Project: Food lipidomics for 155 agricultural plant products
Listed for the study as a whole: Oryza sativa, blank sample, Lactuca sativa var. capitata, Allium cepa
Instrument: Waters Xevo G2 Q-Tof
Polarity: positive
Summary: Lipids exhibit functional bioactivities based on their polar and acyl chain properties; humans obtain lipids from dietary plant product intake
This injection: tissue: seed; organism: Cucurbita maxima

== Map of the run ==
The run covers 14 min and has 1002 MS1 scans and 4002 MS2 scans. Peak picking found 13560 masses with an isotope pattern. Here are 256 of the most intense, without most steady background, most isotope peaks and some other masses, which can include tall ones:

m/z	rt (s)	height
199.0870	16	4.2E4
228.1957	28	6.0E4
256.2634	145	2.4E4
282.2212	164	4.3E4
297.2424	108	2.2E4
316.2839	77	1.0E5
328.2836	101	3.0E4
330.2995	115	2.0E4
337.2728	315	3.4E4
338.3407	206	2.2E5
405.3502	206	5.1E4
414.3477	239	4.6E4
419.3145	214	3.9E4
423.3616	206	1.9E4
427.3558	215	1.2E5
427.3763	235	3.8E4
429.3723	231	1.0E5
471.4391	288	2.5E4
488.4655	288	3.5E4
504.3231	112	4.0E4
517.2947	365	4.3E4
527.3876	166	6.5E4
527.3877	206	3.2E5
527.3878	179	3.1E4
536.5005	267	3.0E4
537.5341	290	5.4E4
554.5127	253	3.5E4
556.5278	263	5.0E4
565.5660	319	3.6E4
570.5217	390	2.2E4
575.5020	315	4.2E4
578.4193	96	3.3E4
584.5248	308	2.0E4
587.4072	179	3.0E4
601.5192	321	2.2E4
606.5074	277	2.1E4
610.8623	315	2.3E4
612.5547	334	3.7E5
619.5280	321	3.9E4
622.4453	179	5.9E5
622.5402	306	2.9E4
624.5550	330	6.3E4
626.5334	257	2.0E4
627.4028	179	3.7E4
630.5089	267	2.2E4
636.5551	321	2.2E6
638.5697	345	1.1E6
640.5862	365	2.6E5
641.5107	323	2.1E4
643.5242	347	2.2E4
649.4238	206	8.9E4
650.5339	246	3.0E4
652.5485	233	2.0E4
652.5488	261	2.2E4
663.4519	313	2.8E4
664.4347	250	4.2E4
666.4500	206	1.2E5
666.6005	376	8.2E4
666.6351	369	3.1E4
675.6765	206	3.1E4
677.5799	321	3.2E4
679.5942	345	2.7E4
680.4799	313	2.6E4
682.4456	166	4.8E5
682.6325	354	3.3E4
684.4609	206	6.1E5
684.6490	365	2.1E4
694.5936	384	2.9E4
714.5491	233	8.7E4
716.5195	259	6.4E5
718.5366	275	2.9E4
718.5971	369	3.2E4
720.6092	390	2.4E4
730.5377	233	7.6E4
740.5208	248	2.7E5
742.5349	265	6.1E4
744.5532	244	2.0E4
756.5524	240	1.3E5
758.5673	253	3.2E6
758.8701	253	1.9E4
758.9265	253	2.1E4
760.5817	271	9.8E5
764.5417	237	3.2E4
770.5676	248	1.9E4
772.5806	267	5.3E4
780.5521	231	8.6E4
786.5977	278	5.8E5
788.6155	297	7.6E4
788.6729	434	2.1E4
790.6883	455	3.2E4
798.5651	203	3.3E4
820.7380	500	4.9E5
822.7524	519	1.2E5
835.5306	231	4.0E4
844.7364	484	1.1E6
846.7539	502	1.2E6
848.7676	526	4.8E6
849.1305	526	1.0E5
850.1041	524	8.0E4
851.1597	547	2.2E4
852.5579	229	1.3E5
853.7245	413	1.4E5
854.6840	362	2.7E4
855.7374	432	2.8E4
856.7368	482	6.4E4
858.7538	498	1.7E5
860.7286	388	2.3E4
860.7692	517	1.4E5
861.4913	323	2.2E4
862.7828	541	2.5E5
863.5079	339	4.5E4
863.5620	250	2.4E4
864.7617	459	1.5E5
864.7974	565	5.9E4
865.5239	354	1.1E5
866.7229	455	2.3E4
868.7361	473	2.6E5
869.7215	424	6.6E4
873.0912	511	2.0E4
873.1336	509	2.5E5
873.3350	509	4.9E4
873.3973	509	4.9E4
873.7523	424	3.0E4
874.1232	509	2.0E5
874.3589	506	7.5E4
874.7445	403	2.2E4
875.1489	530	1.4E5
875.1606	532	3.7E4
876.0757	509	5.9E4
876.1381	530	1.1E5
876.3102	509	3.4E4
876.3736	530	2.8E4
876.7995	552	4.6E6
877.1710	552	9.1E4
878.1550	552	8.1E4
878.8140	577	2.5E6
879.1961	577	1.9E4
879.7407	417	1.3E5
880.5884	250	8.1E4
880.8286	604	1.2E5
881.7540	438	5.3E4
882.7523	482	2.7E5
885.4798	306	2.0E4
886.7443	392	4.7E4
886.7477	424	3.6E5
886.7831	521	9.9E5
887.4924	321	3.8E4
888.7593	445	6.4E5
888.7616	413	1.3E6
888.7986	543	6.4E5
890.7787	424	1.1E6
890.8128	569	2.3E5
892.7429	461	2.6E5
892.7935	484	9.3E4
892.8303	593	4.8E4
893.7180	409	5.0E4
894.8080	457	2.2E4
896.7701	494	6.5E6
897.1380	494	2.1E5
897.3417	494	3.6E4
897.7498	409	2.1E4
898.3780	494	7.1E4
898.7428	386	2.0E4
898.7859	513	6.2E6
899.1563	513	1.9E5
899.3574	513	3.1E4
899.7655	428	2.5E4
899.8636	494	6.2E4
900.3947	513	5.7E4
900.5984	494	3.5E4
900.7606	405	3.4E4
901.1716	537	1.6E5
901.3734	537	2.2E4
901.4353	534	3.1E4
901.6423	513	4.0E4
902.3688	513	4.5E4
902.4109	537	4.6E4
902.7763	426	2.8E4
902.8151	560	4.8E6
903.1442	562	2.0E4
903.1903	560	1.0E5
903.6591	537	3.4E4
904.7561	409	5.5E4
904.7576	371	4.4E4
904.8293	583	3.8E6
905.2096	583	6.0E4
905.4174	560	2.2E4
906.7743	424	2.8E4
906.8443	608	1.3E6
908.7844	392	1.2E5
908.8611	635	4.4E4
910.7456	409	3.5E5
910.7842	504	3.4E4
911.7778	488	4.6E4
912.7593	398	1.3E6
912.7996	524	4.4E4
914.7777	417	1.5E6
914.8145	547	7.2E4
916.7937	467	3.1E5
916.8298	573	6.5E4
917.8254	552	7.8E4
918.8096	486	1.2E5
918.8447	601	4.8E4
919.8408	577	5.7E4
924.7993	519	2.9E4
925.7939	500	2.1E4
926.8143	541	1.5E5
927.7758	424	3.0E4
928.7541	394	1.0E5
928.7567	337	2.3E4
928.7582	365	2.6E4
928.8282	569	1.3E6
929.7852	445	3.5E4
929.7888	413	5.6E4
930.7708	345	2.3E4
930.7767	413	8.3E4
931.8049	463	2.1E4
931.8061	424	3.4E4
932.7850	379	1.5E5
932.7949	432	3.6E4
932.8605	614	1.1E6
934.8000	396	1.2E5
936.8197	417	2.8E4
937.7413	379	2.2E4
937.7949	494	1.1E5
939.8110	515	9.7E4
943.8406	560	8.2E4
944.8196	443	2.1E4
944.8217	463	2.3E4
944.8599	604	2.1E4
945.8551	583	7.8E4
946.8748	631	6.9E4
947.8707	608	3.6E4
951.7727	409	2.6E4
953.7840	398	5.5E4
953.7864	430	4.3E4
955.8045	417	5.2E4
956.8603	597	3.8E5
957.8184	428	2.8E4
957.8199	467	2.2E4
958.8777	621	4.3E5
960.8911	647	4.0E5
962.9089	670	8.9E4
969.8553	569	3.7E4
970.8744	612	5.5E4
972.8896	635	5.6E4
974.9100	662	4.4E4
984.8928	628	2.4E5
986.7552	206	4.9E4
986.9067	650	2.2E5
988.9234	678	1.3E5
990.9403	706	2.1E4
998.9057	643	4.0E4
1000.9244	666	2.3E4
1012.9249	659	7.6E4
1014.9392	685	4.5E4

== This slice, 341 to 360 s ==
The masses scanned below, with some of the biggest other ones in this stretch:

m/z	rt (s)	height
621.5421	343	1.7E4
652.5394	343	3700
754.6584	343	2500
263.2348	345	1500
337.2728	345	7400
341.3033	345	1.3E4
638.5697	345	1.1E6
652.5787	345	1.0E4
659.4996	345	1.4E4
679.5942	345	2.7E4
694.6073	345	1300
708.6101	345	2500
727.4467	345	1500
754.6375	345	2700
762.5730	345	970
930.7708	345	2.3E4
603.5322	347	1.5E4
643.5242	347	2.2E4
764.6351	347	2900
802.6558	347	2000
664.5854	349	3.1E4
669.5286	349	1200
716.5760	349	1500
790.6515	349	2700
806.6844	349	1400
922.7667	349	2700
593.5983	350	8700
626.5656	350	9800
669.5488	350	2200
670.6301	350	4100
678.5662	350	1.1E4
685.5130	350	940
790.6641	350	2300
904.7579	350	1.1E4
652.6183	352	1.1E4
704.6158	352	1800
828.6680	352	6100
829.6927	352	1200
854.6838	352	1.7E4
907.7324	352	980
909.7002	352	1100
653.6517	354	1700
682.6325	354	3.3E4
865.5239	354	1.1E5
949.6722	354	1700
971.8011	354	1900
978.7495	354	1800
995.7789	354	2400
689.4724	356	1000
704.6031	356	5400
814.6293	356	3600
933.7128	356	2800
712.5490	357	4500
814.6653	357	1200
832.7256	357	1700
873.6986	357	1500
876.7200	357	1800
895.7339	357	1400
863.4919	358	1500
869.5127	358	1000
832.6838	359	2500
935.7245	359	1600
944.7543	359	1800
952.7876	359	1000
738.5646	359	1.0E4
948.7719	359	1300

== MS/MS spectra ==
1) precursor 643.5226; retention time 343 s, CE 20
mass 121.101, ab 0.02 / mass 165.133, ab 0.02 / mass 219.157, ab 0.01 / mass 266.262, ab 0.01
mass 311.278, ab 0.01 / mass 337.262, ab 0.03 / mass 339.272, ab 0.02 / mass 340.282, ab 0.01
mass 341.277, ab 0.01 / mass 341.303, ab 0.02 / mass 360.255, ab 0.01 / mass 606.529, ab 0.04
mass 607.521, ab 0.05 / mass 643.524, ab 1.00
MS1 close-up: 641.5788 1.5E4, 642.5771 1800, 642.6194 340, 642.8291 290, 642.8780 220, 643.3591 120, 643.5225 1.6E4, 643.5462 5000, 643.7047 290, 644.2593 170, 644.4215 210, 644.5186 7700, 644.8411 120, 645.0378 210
Composition C39H72NaO5+; not identified further. Another ion of the same compound would help confirm this.

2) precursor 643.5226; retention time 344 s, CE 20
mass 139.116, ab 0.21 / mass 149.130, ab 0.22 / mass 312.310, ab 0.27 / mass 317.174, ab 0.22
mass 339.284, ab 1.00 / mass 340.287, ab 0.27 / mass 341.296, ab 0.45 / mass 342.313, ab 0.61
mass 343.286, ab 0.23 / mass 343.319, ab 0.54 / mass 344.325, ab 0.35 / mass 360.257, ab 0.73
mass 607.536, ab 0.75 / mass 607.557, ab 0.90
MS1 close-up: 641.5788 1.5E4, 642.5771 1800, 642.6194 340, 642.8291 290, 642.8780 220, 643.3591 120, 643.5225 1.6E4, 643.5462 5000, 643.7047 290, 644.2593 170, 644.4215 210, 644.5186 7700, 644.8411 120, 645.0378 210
Composition C39H72NaO5+; not identified further. Another ion of the same compound would help confirm this.

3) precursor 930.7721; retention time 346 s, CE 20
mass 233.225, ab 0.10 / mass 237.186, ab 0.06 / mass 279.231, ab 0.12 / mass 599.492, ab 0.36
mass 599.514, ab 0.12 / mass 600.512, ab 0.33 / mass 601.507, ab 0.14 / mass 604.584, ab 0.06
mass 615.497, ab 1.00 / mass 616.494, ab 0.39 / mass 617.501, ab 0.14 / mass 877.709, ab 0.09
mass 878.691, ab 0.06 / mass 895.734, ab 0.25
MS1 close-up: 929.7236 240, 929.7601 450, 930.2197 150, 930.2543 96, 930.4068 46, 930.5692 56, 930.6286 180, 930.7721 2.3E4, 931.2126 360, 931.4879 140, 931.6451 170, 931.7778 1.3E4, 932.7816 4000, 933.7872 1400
Best ion formula, uncertain: C57H104NO8+.
Peaks: 895.734 C57H99O7+; 616.494 C38H66NO5+; 615.497 C39H67O5+; 604.584 C43H74N+; 600.512 C39H68O4+•; 279.231 C18H31O2+; 237.186 C15H25O2+; 233.225 C17H29+

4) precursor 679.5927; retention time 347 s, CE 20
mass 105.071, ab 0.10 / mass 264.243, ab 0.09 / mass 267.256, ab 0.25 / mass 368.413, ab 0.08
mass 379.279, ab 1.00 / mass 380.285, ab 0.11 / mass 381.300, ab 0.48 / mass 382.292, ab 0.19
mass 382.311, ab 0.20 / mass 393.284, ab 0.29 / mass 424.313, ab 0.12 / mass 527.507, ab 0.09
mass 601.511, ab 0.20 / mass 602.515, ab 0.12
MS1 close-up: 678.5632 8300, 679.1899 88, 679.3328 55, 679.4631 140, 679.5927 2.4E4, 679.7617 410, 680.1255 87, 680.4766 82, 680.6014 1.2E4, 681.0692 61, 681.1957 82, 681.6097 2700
Best ion formula, uncertain: C41H79N2O5+. Another ion of the same compound would help confirm this.

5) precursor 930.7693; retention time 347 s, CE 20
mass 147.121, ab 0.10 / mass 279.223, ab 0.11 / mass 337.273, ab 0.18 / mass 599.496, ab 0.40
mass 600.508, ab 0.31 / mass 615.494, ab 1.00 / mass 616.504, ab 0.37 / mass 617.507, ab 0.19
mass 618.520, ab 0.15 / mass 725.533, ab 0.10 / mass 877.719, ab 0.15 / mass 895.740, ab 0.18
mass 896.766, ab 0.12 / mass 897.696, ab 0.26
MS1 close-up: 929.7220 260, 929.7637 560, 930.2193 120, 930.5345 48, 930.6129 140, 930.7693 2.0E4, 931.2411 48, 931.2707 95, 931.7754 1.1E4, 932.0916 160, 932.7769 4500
Composition C57H104NO8+; not identified further. This scan alone may not settle the call.

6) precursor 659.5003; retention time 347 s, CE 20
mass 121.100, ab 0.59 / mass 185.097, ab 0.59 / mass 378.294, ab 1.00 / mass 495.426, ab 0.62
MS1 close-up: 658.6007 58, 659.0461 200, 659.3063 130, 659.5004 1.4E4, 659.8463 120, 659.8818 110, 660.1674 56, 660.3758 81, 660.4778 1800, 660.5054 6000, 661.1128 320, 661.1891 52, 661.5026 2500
Comes out with scan 1, and the two masses fit one molecule, C39H72O5, as [M+Na]+ there and [M+K]+ here. That would make the ion C39H72KO5+.

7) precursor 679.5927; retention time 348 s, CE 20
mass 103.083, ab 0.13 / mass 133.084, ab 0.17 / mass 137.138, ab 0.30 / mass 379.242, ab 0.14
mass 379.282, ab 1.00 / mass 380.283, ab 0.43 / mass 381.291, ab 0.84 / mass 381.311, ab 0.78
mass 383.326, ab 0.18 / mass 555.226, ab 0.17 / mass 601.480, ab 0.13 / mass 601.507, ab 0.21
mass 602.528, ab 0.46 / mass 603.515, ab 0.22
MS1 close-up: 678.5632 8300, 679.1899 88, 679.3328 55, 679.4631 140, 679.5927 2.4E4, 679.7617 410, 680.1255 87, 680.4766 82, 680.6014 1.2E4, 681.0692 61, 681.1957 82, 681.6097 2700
Composition C41H79N2O5+; not identified further. Another ion of the same compound would help confirm this.

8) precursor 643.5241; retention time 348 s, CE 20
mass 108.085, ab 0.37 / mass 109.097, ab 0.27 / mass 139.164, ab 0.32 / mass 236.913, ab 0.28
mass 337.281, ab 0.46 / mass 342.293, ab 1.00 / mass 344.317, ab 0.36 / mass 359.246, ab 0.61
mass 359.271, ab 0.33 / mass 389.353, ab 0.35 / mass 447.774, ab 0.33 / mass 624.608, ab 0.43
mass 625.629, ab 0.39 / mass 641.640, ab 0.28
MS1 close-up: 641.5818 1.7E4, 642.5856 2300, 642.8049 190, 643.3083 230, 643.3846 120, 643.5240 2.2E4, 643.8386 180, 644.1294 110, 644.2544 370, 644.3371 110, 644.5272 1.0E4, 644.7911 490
Composition C39H72NaO5+; not identified further. Another ion of the same compound would help confirm this.

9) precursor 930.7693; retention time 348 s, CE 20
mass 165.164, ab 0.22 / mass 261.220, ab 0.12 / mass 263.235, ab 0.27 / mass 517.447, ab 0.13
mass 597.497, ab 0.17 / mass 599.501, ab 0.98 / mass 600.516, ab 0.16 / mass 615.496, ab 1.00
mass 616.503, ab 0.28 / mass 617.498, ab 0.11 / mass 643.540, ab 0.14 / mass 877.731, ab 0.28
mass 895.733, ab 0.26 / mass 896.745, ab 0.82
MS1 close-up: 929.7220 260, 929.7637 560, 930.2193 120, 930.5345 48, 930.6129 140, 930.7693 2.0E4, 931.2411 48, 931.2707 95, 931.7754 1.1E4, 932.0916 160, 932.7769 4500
Likely formula C57H100O8 ([M+NH4]+, ion C57H104NO8+).
Peaks: 896.745 C57H100O7+•; 895.733 C57H99O7+; 877.731 C57H97O6+; 616.503 C39H68O5+•; 615.496 C39H67O5+; 600.516 C35H70NO6+; 599.501 C39H67O4+; 517.447 C30H61O6+; 261.220 C18H29O+; 165.164 C12H21+

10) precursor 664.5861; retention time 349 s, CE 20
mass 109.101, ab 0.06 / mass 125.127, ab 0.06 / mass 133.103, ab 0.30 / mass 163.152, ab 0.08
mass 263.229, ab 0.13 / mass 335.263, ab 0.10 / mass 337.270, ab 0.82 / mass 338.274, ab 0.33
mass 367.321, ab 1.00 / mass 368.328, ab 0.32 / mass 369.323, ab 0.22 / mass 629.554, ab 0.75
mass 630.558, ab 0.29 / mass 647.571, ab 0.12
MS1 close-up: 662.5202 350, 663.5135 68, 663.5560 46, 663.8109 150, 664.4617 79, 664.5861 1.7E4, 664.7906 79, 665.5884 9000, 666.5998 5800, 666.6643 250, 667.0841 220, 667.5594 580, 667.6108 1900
Composition C41H78NO5+; not identified further.
Peaks: 629.554 C41H73O4+; 367.321 C23H43O3+; 335.263 C24H33N+•; 109.101 C8H13+

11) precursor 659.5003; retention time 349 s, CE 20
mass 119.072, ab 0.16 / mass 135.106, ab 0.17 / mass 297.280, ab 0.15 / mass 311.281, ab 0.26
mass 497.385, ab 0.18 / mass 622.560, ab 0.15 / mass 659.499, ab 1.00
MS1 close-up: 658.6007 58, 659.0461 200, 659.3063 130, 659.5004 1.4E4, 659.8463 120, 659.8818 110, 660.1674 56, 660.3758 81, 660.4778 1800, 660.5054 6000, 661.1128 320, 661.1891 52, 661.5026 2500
Appears at about the same time as scan 1, and together they fit one molecule, C39H72O5, as [M+Na]+ there and [M+K]+ here. The ion is then C39H72KO5+.

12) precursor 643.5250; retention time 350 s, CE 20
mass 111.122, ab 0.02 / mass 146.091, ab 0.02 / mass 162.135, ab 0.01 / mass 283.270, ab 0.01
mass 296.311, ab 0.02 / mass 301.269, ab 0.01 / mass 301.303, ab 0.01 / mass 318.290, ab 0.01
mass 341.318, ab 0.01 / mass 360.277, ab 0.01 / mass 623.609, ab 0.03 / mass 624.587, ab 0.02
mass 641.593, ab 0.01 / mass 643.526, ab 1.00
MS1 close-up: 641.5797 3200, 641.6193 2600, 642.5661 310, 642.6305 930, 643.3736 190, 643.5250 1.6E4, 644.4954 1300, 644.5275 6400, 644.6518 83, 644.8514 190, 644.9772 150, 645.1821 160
Best ion formula, uncertain: C39H72NaO5+. Another ion of the same compound would help confirm this.

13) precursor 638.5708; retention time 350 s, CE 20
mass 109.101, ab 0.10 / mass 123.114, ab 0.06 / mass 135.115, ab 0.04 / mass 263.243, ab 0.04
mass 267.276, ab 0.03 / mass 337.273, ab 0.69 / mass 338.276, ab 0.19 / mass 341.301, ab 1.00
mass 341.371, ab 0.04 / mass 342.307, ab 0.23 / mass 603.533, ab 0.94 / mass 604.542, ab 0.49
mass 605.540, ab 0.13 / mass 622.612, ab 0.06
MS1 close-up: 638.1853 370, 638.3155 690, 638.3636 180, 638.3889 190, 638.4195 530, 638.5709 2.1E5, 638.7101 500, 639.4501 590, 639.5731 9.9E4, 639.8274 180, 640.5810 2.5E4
Elutes with scan 1, and the two masses fit one molecule, C39H72O5, as [M+Na]+ there and [M+NH4]+ here. The ion is then C39H76NO5+.
Peaks: 605.540 C38H71NO4+•; 604.542 C39H72O4+•; 603.533 C39H71O4+; 337.273 C21H37O3+; 109.101 C8H13+

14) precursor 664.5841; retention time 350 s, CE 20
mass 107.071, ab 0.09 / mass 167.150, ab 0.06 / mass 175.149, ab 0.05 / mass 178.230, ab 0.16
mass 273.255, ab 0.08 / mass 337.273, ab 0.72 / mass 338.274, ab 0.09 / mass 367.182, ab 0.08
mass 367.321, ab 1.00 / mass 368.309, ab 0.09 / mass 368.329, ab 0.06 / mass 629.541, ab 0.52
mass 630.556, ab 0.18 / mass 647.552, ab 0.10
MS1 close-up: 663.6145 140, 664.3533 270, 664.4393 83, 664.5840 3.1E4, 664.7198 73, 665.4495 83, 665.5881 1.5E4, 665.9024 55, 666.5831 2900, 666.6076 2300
Composition C41H78NO5+; not identified further. Likely class: Glycerolipids.
Peaks: 630.556 C41H74O4+•; 367.321 C23H43O3+; 337.273 C21H37O3+; 175.149 C13H19+; 107.071 C4H11O3+

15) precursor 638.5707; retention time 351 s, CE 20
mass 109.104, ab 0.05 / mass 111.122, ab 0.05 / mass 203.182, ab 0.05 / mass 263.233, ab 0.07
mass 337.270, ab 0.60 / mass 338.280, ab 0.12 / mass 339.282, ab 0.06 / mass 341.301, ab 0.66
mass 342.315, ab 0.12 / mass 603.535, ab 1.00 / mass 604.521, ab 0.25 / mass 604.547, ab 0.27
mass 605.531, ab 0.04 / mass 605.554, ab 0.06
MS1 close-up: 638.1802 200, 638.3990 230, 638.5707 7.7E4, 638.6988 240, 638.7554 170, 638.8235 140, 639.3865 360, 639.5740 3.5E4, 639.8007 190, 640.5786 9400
Elutes with scan 1, and together they fit one molecule, C39H72O5, as [M+Na]+ there and [M+NH4]+ here. So this ion is probably C39H76NO5+.

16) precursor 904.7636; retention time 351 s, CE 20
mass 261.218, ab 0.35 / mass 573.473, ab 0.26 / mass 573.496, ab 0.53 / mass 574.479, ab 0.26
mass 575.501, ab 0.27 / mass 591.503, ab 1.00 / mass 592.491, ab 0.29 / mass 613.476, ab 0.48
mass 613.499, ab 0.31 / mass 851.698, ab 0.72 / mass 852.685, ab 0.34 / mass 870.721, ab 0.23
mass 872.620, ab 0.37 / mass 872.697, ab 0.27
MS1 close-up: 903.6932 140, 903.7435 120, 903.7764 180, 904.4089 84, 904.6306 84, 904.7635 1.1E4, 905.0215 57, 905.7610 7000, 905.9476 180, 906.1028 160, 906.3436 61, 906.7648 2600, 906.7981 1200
No confident formula. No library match.

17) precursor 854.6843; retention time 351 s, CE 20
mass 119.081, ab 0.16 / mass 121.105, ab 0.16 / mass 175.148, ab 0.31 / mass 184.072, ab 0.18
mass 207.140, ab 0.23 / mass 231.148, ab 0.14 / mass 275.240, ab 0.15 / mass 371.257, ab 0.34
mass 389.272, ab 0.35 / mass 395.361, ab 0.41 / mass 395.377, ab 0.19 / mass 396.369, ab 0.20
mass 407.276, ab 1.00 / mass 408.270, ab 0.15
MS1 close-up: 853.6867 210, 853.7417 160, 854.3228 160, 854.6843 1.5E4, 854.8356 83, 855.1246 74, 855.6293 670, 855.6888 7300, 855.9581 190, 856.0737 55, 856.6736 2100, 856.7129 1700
Best ion formula, uncertain: C53H92NO7+.
Peaks: 408.270 C30H34N+; 371.257 C24H35O3+; 175.148 C13H19+

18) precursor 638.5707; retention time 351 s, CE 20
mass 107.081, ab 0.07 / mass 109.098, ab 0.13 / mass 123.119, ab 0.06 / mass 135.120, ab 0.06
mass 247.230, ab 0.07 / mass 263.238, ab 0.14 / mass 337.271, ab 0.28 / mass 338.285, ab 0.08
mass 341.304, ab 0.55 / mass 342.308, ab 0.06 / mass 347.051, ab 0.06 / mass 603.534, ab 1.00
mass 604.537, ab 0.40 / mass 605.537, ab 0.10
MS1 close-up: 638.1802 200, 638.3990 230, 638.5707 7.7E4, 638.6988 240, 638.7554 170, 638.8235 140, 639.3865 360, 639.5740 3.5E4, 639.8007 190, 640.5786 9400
Elutes with scan 1, and the two masses fit one molecule, C39H72O5, as [M+Na]+ there and [M+NH4]+ here. Level 3: DG 18:0_18:2 | C39H72O5 | [M+NH4]+. Double-bond positions are not determined.
Peaks: 603.534 C39H71O4+; 341.304 C21H41O3+; 338.285 C24H36N+; 263.238 C18H31O+

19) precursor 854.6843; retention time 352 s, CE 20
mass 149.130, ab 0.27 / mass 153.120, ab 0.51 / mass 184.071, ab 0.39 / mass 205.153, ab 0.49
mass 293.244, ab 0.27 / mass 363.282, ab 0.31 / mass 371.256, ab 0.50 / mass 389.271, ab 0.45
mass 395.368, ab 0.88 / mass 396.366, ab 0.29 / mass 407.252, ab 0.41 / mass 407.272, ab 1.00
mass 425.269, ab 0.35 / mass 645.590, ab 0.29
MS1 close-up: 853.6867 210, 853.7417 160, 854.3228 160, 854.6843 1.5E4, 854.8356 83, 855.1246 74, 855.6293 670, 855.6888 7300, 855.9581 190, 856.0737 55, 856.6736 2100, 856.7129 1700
No confident formula. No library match.

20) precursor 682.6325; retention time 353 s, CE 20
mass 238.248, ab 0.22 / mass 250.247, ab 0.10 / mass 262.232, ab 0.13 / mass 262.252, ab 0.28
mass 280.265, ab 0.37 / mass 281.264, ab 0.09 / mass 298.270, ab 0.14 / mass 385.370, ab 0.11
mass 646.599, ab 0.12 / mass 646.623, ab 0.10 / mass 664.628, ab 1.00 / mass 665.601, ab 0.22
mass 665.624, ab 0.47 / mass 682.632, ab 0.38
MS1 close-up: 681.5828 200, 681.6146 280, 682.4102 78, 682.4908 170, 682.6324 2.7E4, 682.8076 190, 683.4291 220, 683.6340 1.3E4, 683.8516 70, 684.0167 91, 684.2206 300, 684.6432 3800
Likely formula C42H83NO5 ([M+H]+, ion C42H84NO5+). Likely class: Sphingolipids. This scan alone may not settle the call.
Peaks: 682.632 C42H84NO5+ (precursor); 664.628 C42H82NO4+; 385.370 C24H49O3+; 280.265 C18H34NO+; 262.252 C18H32N+

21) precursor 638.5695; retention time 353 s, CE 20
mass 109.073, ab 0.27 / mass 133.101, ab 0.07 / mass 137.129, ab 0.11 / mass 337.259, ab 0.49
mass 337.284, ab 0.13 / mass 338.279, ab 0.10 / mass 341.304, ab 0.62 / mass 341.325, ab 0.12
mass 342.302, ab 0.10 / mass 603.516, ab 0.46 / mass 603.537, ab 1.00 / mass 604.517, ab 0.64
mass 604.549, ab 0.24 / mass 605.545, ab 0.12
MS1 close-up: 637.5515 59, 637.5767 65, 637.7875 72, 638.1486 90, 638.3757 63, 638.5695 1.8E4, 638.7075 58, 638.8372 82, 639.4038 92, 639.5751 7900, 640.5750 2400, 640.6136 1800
Appears at about the same time as scan 1, and together they fit one molecule, C39H72O5, as [M+Na]+ there and [M+NH4]+ here. The ion is then C39H76NO5+.
Peaks: 603.537 C39H71O4+; 342.302 C20H40NO3+; 341.304 C21H41O3+; 337.259 C20H35NO3+•; 133.101 C10H13+

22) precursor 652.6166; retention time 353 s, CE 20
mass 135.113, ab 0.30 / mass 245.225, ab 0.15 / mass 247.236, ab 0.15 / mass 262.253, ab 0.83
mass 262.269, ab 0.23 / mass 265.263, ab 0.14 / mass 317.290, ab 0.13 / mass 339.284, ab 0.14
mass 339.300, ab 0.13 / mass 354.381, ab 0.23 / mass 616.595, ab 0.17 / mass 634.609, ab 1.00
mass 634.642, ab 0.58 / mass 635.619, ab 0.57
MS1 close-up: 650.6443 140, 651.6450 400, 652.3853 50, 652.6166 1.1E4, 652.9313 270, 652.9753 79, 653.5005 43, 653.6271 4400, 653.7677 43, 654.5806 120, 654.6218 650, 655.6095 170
Best ion formula, uncertain: C41H82NO4+. This scan alone may not settle the call.

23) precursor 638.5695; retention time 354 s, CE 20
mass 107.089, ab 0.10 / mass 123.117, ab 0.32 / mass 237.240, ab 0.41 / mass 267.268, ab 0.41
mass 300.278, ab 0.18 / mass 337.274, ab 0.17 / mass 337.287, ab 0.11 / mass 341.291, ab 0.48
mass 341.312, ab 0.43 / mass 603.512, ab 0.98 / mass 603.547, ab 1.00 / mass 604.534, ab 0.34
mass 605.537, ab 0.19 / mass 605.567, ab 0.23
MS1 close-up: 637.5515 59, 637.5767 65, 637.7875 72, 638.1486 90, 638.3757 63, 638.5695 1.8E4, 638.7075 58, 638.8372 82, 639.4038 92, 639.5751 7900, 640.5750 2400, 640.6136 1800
Elutes with scan 1, and the two masses fit one molecule, C39H72O5, as [M+Na]+ there and [M+NH4]+ here. That would make the ion C39H76NO5+.

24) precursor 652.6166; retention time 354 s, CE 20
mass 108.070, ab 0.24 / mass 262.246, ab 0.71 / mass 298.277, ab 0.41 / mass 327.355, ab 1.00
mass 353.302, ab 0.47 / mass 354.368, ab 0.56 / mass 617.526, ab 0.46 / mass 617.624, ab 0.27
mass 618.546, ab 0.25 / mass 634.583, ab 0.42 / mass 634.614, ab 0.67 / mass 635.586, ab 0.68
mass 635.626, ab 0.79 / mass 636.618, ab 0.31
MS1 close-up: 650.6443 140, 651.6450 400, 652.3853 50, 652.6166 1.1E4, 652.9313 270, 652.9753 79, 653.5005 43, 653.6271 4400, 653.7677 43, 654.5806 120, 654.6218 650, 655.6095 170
Best ion formula, uncertain: C41H82NO4+. This scan alone may not settle the call. Much of the strong signal is not assigned to this ion.

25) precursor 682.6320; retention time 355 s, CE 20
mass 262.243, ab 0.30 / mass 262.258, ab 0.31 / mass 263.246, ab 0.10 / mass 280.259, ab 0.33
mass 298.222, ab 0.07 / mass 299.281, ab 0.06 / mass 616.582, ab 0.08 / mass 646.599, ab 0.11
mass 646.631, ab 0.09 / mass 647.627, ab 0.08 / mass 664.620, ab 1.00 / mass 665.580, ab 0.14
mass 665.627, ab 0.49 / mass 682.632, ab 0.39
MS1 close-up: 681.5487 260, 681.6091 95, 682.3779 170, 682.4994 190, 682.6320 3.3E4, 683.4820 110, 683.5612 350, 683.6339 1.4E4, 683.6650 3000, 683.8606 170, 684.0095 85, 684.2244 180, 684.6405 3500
Composition C42H84NO5+; not identified further. This scan alone may not settle the call.

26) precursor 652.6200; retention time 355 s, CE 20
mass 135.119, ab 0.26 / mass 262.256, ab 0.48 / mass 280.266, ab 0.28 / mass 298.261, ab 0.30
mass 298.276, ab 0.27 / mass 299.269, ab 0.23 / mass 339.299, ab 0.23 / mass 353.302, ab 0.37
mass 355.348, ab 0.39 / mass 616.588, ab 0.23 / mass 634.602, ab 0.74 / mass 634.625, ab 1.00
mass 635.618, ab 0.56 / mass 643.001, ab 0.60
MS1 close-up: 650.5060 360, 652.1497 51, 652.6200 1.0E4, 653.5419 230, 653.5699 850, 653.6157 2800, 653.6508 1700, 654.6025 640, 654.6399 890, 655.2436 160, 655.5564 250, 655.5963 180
Best ion formula, uncertain: C41H82NO4+. This scan alone may not settle the call. Much of the strong signal is not assigned to this ion.

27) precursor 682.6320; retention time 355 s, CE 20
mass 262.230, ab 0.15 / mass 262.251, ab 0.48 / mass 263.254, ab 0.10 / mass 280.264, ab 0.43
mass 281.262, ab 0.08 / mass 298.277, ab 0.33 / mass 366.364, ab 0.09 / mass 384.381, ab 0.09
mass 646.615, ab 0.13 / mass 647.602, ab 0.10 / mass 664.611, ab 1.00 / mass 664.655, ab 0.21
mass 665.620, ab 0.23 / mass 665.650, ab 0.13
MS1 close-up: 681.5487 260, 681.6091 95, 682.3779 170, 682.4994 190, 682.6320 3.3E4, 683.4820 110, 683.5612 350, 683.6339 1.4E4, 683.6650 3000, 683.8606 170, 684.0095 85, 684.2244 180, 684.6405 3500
Composition C42H84NO5+; not identified further. This scan alone may not settle the call.

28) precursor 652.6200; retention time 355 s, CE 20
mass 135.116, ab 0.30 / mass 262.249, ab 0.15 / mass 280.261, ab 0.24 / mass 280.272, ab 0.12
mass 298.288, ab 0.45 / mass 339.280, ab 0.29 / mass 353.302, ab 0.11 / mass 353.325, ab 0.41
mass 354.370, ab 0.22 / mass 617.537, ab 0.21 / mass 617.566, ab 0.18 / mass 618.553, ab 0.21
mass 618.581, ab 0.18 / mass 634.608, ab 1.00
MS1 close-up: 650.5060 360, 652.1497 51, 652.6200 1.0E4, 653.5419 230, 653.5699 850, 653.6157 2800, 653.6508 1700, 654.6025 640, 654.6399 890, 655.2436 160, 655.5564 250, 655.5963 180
Best ion formula, uncertain: C41H82NO4+.

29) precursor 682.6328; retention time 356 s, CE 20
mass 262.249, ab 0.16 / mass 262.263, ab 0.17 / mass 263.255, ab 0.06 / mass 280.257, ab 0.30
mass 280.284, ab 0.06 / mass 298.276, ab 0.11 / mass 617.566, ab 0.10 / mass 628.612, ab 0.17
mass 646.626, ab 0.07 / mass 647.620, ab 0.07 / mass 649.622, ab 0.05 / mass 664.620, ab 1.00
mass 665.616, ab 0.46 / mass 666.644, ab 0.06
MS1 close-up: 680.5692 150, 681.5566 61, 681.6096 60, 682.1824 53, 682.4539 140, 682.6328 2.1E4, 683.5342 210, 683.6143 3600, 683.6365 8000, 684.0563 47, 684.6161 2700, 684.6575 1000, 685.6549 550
Likely formula C42H83NO5 ([M+H]+, ion C42H84NO5+).

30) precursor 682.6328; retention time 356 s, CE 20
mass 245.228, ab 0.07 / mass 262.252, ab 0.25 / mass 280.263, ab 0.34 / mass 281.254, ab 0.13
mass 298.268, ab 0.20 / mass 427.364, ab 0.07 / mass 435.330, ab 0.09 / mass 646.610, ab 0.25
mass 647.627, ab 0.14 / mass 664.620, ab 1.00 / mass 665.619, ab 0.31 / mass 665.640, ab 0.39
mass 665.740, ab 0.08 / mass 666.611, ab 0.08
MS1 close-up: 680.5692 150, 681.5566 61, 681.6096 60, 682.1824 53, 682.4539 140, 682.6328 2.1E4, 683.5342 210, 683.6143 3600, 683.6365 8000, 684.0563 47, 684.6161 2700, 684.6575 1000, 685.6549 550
Likely formula C42H83NO5 ([M+H]+, ion C42H84NO5+). Likely class: Sphingolipids.
Peaks: 664.620 C42H82NO4+; 646.610 C42H80NO3+; 298.268 C22H34+•; 280.263 C18H34NO+; 262.252 C18H32N+

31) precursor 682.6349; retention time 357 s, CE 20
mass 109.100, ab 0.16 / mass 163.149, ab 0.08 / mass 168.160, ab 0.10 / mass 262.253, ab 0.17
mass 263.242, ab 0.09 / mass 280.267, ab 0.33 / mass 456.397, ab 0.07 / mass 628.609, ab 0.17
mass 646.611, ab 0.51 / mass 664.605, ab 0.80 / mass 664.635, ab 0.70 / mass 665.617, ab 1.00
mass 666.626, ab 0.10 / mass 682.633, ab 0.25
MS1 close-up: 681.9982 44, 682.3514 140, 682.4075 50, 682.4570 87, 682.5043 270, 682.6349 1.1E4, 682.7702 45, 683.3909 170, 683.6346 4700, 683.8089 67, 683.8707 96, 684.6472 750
Best ion formula, uncertain: C42H84NO5+.

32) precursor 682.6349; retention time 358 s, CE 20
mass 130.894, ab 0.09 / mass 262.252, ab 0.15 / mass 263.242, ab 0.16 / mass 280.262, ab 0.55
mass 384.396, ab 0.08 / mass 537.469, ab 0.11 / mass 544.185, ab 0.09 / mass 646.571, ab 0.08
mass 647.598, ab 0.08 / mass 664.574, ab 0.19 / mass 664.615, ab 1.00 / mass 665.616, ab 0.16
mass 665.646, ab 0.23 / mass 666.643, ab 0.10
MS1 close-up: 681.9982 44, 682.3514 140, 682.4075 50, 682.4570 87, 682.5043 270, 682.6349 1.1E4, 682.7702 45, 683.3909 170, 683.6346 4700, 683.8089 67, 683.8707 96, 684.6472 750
Best ion formula, uncertain: C42H84NO5+.

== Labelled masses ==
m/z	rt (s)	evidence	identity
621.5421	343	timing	probably [M+H]+ of the molecule that gives 638.5697 (DG 18:0_18:2)
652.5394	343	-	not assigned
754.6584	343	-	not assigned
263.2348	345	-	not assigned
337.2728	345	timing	probably an in-source fragment of the molecule that gives 638.5697 (DG 18:0_18:2)
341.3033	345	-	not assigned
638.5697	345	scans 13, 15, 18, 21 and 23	DG 18:0_18:2, C39H72O5 [M+NH4]+
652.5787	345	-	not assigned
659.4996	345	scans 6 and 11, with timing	probably [M+K]+ of the molecule that gives 638.5697 (DG 18:0_18:2)
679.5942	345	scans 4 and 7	tentatively C41H79N2O5+
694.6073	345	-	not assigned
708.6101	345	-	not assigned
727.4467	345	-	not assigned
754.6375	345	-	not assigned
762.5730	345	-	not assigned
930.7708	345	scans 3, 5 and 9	probably C57H100O8 [M+NH4]+
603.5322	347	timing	probably [M+H-H2O]+ of the molecule that gives 638.5697 (DG 18:0_18:2)
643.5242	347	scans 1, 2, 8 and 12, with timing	probably [M+Na]+ of the molecule that gives 638.5697 (DG 18:0_18:2)
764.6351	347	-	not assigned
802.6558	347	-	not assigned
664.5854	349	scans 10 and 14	C41H78NO5+
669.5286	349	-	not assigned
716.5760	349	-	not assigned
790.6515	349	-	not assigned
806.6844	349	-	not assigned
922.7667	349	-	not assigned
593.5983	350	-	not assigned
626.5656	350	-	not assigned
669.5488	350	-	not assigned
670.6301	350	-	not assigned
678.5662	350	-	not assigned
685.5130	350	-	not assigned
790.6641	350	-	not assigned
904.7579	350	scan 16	not assigned
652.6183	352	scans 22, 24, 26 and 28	tentatively C41H82NO4+
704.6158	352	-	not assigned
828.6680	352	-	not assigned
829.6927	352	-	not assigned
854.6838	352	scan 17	tentatively C53H92NO7+
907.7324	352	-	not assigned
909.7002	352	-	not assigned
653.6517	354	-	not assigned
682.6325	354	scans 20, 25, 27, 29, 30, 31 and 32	probably C42H83NO5 [M+H]+
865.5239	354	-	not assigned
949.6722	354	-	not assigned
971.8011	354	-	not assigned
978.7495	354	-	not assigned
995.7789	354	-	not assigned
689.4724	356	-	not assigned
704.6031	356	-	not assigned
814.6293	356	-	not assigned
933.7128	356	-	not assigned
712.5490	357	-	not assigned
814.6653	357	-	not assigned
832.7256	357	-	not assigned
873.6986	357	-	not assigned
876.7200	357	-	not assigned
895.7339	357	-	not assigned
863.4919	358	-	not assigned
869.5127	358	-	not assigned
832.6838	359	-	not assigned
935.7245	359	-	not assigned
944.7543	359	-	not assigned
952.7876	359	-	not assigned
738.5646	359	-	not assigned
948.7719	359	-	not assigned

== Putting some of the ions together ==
- At 345 s, 6 masses probably come from one molecule, DG 18:0_18:2 (C39H72O5): 638.5697 [M+NH4]+, 621.5421 [M+H]+, 643.5242 [M+Na]+, 659.4996 [M+K]+, 603.5322 [M+H-H2O]+ and 337.2728 fragment.